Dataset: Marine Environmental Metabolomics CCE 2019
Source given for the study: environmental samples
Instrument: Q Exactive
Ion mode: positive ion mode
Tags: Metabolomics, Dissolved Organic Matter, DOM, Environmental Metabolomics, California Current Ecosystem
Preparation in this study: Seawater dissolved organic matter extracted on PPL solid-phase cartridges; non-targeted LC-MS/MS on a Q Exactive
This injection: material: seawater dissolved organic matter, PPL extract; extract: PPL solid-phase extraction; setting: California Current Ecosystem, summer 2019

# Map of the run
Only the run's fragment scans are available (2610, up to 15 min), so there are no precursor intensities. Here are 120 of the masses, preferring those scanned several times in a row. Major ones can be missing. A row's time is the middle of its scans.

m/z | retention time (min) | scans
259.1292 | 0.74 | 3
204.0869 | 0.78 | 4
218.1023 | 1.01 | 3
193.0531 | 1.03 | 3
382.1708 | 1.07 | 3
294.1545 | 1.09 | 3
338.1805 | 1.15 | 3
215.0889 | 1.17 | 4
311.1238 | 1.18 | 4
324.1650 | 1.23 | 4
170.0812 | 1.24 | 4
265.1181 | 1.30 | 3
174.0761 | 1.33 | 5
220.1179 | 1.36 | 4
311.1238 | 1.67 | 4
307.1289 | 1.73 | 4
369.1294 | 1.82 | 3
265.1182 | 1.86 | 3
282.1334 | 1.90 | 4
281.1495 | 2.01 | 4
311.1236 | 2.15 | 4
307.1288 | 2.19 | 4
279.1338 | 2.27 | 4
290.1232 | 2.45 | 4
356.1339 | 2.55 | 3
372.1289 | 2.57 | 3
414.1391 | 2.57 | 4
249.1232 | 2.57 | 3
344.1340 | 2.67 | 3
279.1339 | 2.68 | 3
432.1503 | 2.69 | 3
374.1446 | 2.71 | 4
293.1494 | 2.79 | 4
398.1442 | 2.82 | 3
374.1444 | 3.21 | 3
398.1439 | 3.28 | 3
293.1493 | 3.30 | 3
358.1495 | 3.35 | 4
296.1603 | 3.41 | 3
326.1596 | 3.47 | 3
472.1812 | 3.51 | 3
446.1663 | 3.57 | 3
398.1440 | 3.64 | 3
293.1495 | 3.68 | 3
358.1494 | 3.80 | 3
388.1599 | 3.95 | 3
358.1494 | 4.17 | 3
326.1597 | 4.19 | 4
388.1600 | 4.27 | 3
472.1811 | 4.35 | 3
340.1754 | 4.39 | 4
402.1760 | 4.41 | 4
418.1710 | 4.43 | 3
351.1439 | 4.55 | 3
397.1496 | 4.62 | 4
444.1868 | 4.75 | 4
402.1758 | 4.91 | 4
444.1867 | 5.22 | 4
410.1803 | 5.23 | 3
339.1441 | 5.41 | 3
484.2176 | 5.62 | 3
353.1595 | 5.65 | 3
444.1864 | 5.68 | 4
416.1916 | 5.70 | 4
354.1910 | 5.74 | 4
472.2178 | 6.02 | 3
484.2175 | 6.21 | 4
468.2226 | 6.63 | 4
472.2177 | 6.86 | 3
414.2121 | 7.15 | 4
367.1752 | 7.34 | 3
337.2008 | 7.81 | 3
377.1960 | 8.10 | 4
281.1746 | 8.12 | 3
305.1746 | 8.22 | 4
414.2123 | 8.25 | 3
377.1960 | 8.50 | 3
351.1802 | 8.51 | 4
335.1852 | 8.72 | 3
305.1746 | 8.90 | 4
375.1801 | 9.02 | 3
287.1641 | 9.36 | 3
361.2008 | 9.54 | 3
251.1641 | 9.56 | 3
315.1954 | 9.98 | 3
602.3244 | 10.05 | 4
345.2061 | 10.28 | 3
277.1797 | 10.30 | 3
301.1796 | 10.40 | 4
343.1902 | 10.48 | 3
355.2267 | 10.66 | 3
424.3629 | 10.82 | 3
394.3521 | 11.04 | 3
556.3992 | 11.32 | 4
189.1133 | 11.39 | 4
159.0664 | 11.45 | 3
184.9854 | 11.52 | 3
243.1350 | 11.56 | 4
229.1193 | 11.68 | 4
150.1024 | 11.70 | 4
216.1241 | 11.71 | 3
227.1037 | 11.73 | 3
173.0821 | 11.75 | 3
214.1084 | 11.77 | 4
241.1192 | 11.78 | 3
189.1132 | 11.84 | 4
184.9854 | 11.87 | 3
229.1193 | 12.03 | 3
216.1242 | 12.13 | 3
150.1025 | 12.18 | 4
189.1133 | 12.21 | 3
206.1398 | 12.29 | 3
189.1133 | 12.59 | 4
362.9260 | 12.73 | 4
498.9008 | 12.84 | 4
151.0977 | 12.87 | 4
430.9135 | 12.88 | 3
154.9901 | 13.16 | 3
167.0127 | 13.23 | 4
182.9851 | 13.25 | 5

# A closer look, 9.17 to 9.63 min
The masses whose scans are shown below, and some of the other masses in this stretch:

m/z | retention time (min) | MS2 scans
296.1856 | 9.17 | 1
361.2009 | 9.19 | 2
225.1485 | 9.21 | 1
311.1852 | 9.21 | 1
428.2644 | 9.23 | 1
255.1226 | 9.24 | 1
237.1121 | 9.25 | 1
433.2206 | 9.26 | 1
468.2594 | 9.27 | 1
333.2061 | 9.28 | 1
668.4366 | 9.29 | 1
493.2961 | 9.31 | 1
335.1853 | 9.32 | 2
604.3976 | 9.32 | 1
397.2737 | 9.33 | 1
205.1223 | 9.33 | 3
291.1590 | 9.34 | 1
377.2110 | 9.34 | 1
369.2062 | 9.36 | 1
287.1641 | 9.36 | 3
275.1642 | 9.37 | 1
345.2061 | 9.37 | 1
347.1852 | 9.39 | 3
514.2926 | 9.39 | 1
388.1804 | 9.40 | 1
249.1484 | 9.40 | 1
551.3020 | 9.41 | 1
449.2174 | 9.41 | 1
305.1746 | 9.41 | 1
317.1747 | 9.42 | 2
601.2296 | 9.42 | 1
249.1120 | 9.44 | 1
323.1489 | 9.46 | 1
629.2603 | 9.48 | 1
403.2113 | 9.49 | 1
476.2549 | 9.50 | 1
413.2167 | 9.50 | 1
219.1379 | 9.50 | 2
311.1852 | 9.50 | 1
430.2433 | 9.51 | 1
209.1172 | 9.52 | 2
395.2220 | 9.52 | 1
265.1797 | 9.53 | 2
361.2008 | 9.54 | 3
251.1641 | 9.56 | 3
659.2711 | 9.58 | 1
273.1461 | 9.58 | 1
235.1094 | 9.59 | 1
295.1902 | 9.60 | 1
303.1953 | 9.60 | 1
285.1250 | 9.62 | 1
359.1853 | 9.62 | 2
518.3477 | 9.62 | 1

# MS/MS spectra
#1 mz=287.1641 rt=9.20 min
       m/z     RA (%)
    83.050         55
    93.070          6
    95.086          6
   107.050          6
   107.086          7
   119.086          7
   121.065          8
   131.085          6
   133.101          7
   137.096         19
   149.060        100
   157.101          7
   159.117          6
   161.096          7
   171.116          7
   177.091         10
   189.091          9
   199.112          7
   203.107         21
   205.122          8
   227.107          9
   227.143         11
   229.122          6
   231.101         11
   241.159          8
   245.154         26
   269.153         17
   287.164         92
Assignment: Assigned ions: 245.154 C16H21O2+, 203.107 C13H15O2+, 149.060 C9H9O2+, 83.050 C5H7O+. Ion formula C18H23O3+; adduct and structure open.

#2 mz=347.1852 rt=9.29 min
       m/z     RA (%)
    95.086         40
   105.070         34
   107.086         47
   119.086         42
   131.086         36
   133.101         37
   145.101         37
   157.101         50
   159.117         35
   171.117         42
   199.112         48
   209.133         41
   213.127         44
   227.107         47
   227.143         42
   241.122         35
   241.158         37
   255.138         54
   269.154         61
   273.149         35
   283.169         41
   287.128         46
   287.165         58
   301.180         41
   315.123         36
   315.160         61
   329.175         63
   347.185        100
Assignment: Ion formula C20H27O5+; adduct and structure open.

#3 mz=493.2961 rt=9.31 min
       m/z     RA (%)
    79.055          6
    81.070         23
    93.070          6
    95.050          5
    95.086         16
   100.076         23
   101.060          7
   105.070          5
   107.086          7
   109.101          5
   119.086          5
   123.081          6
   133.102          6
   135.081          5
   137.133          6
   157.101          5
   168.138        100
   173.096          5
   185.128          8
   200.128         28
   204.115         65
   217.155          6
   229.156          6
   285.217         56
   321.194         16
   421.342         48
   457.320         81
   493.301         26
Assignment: Precursor loses HCl to 457.320. Small ions: 168.138 C10H18NO+, 107.086 C8H11+, 100.076 C5H10NO+, 95.086 C7H11+, 81.070 C6H9+.

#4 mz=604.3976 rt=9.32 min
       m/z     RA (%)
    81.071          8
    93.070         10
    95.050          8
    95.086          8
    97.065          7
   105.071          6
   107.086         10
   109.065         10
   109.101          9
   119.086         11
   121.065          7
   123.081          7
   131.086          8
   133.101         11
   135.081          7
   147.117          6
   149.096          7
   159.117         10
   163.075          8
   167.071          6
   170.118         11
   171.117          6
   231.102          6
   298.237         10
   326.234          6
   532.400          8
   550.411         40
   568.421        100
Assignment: Precursor loses HCl to 568.421. Small ions: 159.117 C12H15+, 119.086 C9H11+, 109.065 C7H9O+, 107.086 C8H11+, 93.070 C7H9+.

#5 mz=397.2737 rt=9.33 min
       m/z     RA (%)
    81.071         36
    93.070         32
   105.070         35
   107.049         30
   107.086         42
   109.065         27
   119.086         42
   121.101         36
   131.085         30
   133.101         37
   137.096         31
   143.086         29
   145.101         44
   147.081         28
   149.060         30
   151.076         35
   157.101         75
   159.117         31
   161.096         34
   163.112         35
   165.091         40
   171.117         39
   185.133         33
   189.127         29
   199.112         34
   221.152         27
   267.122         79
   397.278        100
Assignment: Small ions: 171.117 C13H15+, 121.101 C9H13+, 119.086 C9H11+, 107.086 C8H11+, 81.071 C6H9+.

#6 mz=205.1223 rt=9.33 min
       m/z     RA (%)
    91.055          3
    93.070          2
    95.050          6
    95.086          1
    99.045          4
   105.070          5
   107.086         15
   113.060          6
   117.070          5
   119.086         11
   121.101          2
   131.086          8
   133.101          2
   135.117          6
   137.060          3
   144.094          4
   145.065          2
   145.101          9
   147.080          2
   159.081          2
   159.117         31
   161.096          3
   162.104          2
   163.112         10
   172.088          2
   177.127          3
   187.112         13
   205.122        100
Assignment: Ion formula C13H17O2+; adduct and structure open.

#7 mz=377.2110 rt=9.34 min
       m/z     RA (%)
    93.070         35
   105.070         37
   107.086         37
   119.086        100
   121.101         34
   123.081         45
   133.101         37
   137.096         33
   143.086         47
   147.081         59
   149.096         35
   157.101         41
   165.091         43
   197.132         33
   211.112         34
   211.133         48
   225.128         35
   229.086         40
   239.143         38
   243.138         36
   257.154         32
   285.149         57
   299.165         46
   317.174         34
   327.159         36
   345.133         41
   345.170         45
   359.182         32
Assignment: Precursor loses C6H6 to 299.165. Peaks explained: 299.165 C19H23O3+, 285.149 C18H21O3+, 211.133 C12H19O3+, 147.081 C10H11O+, 143.086 C11H11+, 119.086 C9H11+. Tentatively Etofenprox, CCOc1ccc(C(C)(C)COCc2cccc(Oc3ccccc3)c2)cc1 (C25H28O3, [M+H]+).
Possible structures for C25H28O3 [M+H]+ (probability): Etofenprox, CCOc1ccc(C(C)(C)COCc2cccc(Oc3ccccc3)c2)cc1 (0.56) | not listed (0.44)

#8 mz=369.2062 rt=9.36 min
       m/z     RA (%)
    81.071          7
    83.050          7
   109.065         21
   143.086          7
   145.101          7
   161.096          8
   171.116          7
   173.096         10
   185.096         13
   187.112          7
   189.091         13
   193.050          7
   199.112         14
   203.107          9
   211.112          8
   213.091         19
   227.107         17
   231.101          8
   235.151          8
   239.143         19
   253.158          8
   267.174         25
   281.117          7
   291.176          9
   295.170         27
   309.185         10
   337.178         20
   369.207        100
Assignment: Precursor loses C2H4O2 to 309.185. Fragments: 295.170 C20H23O2+, 267.174 C19H23O+, 239.143 C17H19O+, 109.065 C7H9O+. Tentative composition C23H29O4+.
Possible structures (probability): Anecortave acetate, CC(=O)OCC(=O)C1(O)CCC2C3CCC4=CC(=O)CCC4(C)C3=CCC21C as [M+H-H2O]+ (0.27) | CC12CCC(=O)C=C1C1CC1C1C3CCC4(CCC(=O)O4)C3(C)CC3OC312 as [M+H]+ (0.03) | not listed (0.70)

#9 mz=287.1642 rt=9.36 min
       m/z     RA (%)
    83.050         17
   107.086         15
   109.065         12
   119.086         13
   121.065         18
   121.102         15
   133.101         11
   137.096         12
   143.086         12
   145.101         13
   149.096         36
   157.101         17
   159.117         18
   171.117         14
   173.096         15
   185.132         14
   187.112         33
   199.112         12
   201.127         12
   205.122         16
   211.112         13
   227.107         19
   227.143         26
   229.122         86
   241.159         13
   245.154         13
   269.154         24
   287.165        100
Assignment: Ion formula C18H23O3+; adduct and structure open.

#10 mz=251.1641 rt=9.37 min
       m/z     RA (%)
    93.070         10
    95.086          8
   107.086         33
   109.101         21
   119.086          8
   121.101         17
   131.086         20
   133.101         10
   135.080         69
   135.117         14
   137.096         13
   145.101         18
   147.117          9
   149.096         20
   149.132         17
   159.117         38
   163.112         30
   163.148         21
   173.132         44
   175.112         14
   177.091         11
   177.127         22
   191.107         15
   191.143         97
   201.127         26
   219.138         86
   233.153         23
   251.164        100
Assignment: Likely formula C15H22O3 ([M+H]+, ion C15H23O3+).

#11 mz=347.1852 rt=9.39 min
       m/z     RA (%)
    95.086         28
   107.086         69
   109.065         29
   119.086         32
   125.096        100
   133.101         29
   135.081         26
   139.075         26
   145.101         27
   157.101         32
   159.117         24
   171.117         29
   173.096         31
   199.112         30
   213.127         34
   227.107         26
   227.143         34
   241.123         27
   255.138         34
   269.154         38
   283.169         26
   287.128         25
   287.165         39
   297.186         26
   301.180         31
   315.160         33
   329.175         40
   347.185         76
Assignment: Assigned product ions: 125.096 C8H13O+, 107.086 C8H11+. Ion formula C20H27O5+; adduct and structure open.

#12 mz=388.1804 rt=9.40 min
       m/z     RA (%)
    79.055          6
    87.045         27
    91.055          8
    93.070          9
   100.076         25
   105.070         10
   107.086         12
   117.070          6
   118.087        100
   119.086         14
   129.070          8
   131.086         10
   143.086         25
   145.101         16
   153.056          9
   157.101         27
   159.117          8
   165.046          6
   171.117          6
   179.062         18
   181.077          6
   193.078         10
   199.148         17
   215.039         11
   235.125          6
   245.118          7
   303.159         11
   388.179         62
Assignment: Small ions: 143.086 C11H11+, 119.086 C9H11+, 118.087 C5H12NO2+, 100.076 C5H10NO+, 87.045 C4H7O2+. Tentative formulas, best first: C20H32Cl2NO2+ 0.15.

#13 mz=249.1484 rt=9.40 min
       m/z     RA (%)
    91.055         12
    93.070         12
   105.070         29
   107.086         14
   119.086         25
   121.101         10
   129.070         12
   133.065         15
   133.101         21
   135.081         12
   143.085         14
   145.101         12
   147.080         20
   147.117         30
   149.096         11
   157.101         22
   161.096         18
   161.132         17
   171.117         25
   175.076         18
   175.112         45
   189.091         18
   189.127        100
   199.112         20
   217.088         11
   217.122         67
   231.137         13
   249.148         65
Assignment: Assigned product ions: 217.122 C14H17O2+, 189.127 C13H17O+, 175.112 C12H15O+, 147.117 C11H15+. Ion formula C15H21O3+; adduct and structure open.

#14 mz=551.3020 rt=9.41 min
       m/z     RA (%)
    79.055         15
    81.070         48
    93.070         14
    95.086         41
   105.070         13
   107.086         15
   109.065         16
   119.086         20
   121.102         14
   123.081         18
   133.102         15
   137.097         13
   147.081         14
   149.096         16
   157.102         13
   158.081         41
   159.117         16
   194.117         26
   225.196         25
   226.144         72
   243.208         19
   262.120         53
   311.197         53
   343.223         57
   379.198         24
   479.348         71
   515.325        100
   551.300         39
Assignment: Small ions: 123.081 C8H11O+, 119.086 C9H11+, 109.065 C7H9O+, 95.086 C7H11+, 81.070 C6H9+.

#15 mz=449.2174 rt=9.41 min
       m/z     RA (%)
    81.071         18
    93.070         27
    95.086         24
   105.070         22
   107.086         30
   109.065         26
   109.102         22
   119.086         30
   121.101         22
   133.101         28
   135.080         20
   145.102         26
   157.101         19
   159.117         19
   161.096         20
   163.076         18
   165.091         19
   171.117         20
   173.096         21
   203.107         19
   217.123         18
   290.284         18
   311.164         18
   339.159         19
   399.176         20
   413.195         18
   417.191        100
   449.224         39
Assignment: Assigned product ions: 417.191 C23H29O7+, 107.086 C8H11+. Likely formula C24H32O8 ([M+H]+, ion C24H33O8+).

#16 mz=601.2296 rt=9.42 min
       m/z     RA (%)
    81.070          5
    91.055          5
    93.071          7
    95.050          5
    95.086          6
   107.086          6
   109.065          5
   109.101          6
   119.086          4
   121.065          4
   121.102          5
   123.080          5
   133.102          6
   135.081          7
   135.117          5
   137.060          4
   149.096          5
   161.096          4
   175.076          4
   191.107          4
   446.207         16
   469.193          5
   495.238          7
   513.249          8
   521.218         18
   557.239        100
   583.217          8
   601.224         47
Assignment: Small ions: 135.081 C9H11O+, 109.101 C8H13+, 107.086 C8H11+, 95.086 C7H11+, 93.071 C7H9+. Tentative formulas, best first: C31H37O12+ 0.41.

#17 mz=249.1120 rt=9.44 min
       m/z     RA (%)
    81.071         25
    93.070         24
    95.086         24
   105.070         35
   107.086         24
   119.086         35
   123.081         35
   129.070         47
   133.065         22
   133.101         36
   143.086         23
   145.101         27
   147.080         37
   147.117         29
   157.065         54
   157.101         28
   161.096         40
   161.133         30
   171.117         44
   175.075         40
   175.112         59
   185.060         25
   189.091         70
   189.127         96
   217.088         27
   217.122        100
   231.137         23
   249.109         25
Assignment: Precursor loses C2H4O2 to 189.091, C2H2O3 to 175.112. Fragments: 189.091 C12H13O2+, 175.112 C12H15O+, 157.065 C11H9O+, 129.070 C10H9+. Ion formula C14H17O4+; adduct and structure open.

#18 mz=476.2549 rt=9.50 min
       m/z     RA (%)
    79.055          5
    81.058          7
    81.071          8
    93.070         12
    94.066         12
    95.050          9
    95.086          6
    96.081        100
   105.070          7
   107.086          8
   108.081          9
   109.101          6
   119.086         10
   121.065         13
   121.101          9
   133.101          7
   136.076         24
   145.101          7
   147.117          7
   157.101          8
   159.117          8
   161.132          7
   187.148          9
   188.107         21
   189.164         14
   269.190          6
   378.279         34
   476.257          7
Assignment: Precursor loses H3PO4 to 378.279. Small ions: 136.076 C8H10NO+, 121.065 C8H9O+, 96.081 C6H10N+, 94.066 C6H8N+, 93.070 C7H9+. Possible markers: 136.076 (tyrosine immonium). Tentative formulas, best first: C26H39NO5P+ 0.11.

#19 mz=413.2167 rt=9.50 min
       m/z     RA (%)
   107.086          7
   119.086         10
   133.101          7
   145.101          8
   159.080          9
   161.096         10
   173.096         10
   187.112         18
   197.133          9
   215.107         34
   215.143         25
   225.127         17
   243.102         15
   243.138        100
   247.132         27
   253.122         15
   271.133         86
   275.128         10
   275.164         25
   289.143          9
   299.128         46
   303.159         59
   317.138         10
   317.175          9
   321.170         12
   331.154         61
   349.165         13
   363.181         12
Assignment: Peaks explained: 331.154 C19H23O5+, 303.159 C18H23O4+, 299.128 C18H19O4+. Tentative composition C21H33O8+.

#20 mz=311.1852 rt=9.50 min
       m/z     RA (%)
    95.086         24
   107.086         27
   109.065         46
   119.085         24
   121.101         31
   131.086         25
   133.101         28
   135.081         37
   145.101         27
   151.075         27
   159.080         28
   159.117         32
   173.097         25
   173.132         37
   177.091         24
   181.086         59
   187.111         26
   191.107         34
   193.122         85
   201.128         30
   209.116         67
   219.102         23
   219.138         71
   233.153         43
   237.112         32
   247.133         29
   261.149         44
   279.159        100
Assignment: Precursor loses CH4O to 279.159. Peaks explained: 279.159 C16H23O4+, 261.149 C16H21O3+, 219.138 C14H19O2+, 193.122 C12H17O2+, 181.086 C10H13O3+, 109.065 C7H9O+. Likely formula C17H26O5 ([M+H]+, ion C17H27O5+).

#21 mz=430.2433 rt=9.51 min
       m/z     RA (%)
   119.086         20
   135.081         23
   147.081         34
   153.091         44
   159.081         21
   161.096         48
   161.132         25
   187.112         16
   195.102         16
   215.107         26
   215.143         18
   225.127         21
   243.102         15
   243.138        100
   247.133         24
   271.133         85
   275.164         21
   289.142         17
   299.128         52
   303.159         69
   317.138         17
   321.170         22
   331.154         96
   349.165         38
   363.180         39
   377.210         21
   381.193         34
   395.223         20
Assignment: Reads as calcium adduct ion (CaC16H39N4O5Na+).

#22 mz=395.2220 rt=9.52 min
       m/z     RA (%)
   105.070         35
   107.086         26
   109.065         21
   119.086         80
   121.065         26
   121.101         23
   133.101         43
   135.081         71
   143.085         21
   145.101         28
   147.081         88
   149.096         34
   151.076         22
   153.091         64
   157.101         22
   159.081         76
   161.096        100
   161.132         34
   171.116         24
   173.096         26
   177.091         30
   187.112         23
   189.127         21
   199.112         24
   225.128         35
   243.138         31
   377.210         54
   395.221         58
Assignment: Fragments: 161.096 C11H13O+, 159.081 C11H11O+, 147.081 C10H11O+, 119.086 C9H11+. Ion formula C25H31O4+; adduct and structure open.

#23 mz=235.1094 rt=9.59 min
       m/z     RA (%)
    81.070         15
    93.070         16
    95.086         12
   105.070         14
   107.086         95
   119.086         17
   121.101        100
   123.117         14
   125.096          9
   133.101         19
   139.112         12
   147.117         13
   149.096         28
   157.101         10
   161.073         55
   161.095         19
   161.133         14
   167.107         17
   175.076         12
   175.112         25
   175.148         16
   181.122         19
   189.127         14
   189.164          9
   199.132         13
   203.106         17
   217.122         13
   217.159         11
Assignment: Fragments: 161.073 C8H14ClO+, 149.096 C10H13O+, 121.101 C9H13+, 107.086 C8H11+. Tentative composition C11H20ClO3+.

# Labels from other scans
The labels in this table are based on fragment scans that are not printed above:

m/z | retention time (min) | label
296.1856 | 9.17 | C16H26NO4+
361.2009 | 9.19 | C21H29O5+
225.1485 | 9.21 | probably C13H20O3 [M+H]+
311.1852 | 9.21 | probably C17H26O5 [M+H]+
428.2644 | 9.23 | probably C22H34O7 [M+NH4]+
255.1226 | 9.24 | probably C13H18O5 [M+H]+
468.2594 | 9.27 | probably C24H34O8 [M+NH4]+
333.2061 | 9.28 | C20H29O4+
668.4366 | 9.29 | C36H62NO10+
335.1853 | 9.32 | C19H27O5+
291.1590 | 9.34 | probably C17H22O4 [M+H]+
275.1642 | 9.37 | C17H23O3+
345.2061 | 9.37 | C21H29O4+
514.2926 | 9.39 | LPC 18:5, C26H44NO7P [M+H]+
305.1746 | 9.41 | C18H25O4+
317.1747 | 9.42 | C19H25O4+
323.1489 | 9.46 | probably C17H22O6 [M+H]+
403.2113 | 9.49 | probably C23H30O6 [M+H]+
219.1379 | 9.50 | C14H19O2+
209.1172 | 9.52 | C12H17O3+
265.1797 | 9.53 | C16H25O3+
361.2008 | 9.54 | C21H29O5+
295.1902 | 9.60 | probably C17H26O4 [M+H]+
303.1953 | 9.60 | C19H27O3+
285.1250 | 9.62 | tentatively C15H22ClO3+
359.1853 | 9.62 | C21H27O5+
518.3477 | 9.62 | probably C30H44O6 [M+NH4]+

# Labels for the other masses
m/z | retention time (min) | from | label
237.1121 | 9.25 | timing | probably [M+H-H2O]+ of the molecule that gives 255.1226 (C13H18O5)
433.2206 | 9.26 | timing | probably [M+Na]+ of the molecule that gives 428.2644 (C22H34O7)
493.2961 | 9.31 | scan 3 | unlabelled
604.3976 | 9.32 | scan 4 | unlabelled
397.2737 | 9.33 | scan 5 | unlabelled
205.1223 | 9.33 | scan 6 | C13H17O2+
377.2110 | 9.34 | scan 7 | tentatively Etofenprox, C25H28O3 [M+H]+
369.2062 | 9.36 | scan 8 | tentatively C23H29O4+
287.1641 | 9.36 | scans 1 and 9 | C18H23O3+
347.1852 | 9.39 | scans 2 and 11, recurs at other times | C20H27O5+ (perhaps background, or a peak's tail)
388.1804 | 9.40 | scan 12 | unlabelled
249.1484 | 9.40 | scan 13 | C15H21O3+
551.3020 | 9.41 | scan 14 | unlabelled
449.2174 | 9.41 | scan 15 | probably C24H32O8 [M+H]+
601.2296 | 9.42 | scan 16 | unlabelled
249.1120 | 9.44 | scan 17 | C14H17O4+
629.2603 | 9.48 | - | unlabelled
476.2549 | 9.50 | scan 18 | unlabelled
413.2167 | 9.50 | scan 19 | tentatively C21H33O8+
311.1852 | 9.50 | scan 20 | probably C17H26O5 [M+H]+
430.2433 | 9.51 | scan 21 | probably a calcium adduct ion
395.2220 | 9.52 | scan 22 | C25H31O4+
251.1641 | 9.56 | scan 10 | probably C15H22O3 [M+H]+
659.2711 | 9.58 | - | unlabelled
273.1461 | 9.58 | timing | probably [M+Na]+ of the molecule that gives 251.1641 (C15H22O3)
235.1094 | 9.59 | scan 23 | tentatively C11H20ClO3+

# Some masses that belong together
- At 9.23 min, 2 masses probably come from one molecule, C22H34O7: 428.2644 [M+NH4]+ and 433.2206 [M+Na]+.
- At 9.24 min, 2 masses probably come from one molecule, C13H18O5: 255.1226 [M+H]+ and 237.1121 [M+H-H2O]+.
- At 9.56 min, 2 masses probably come from one molecule, C15H22O3: 251.1641 [M+H]+ and 273.1461 [M+Na]+.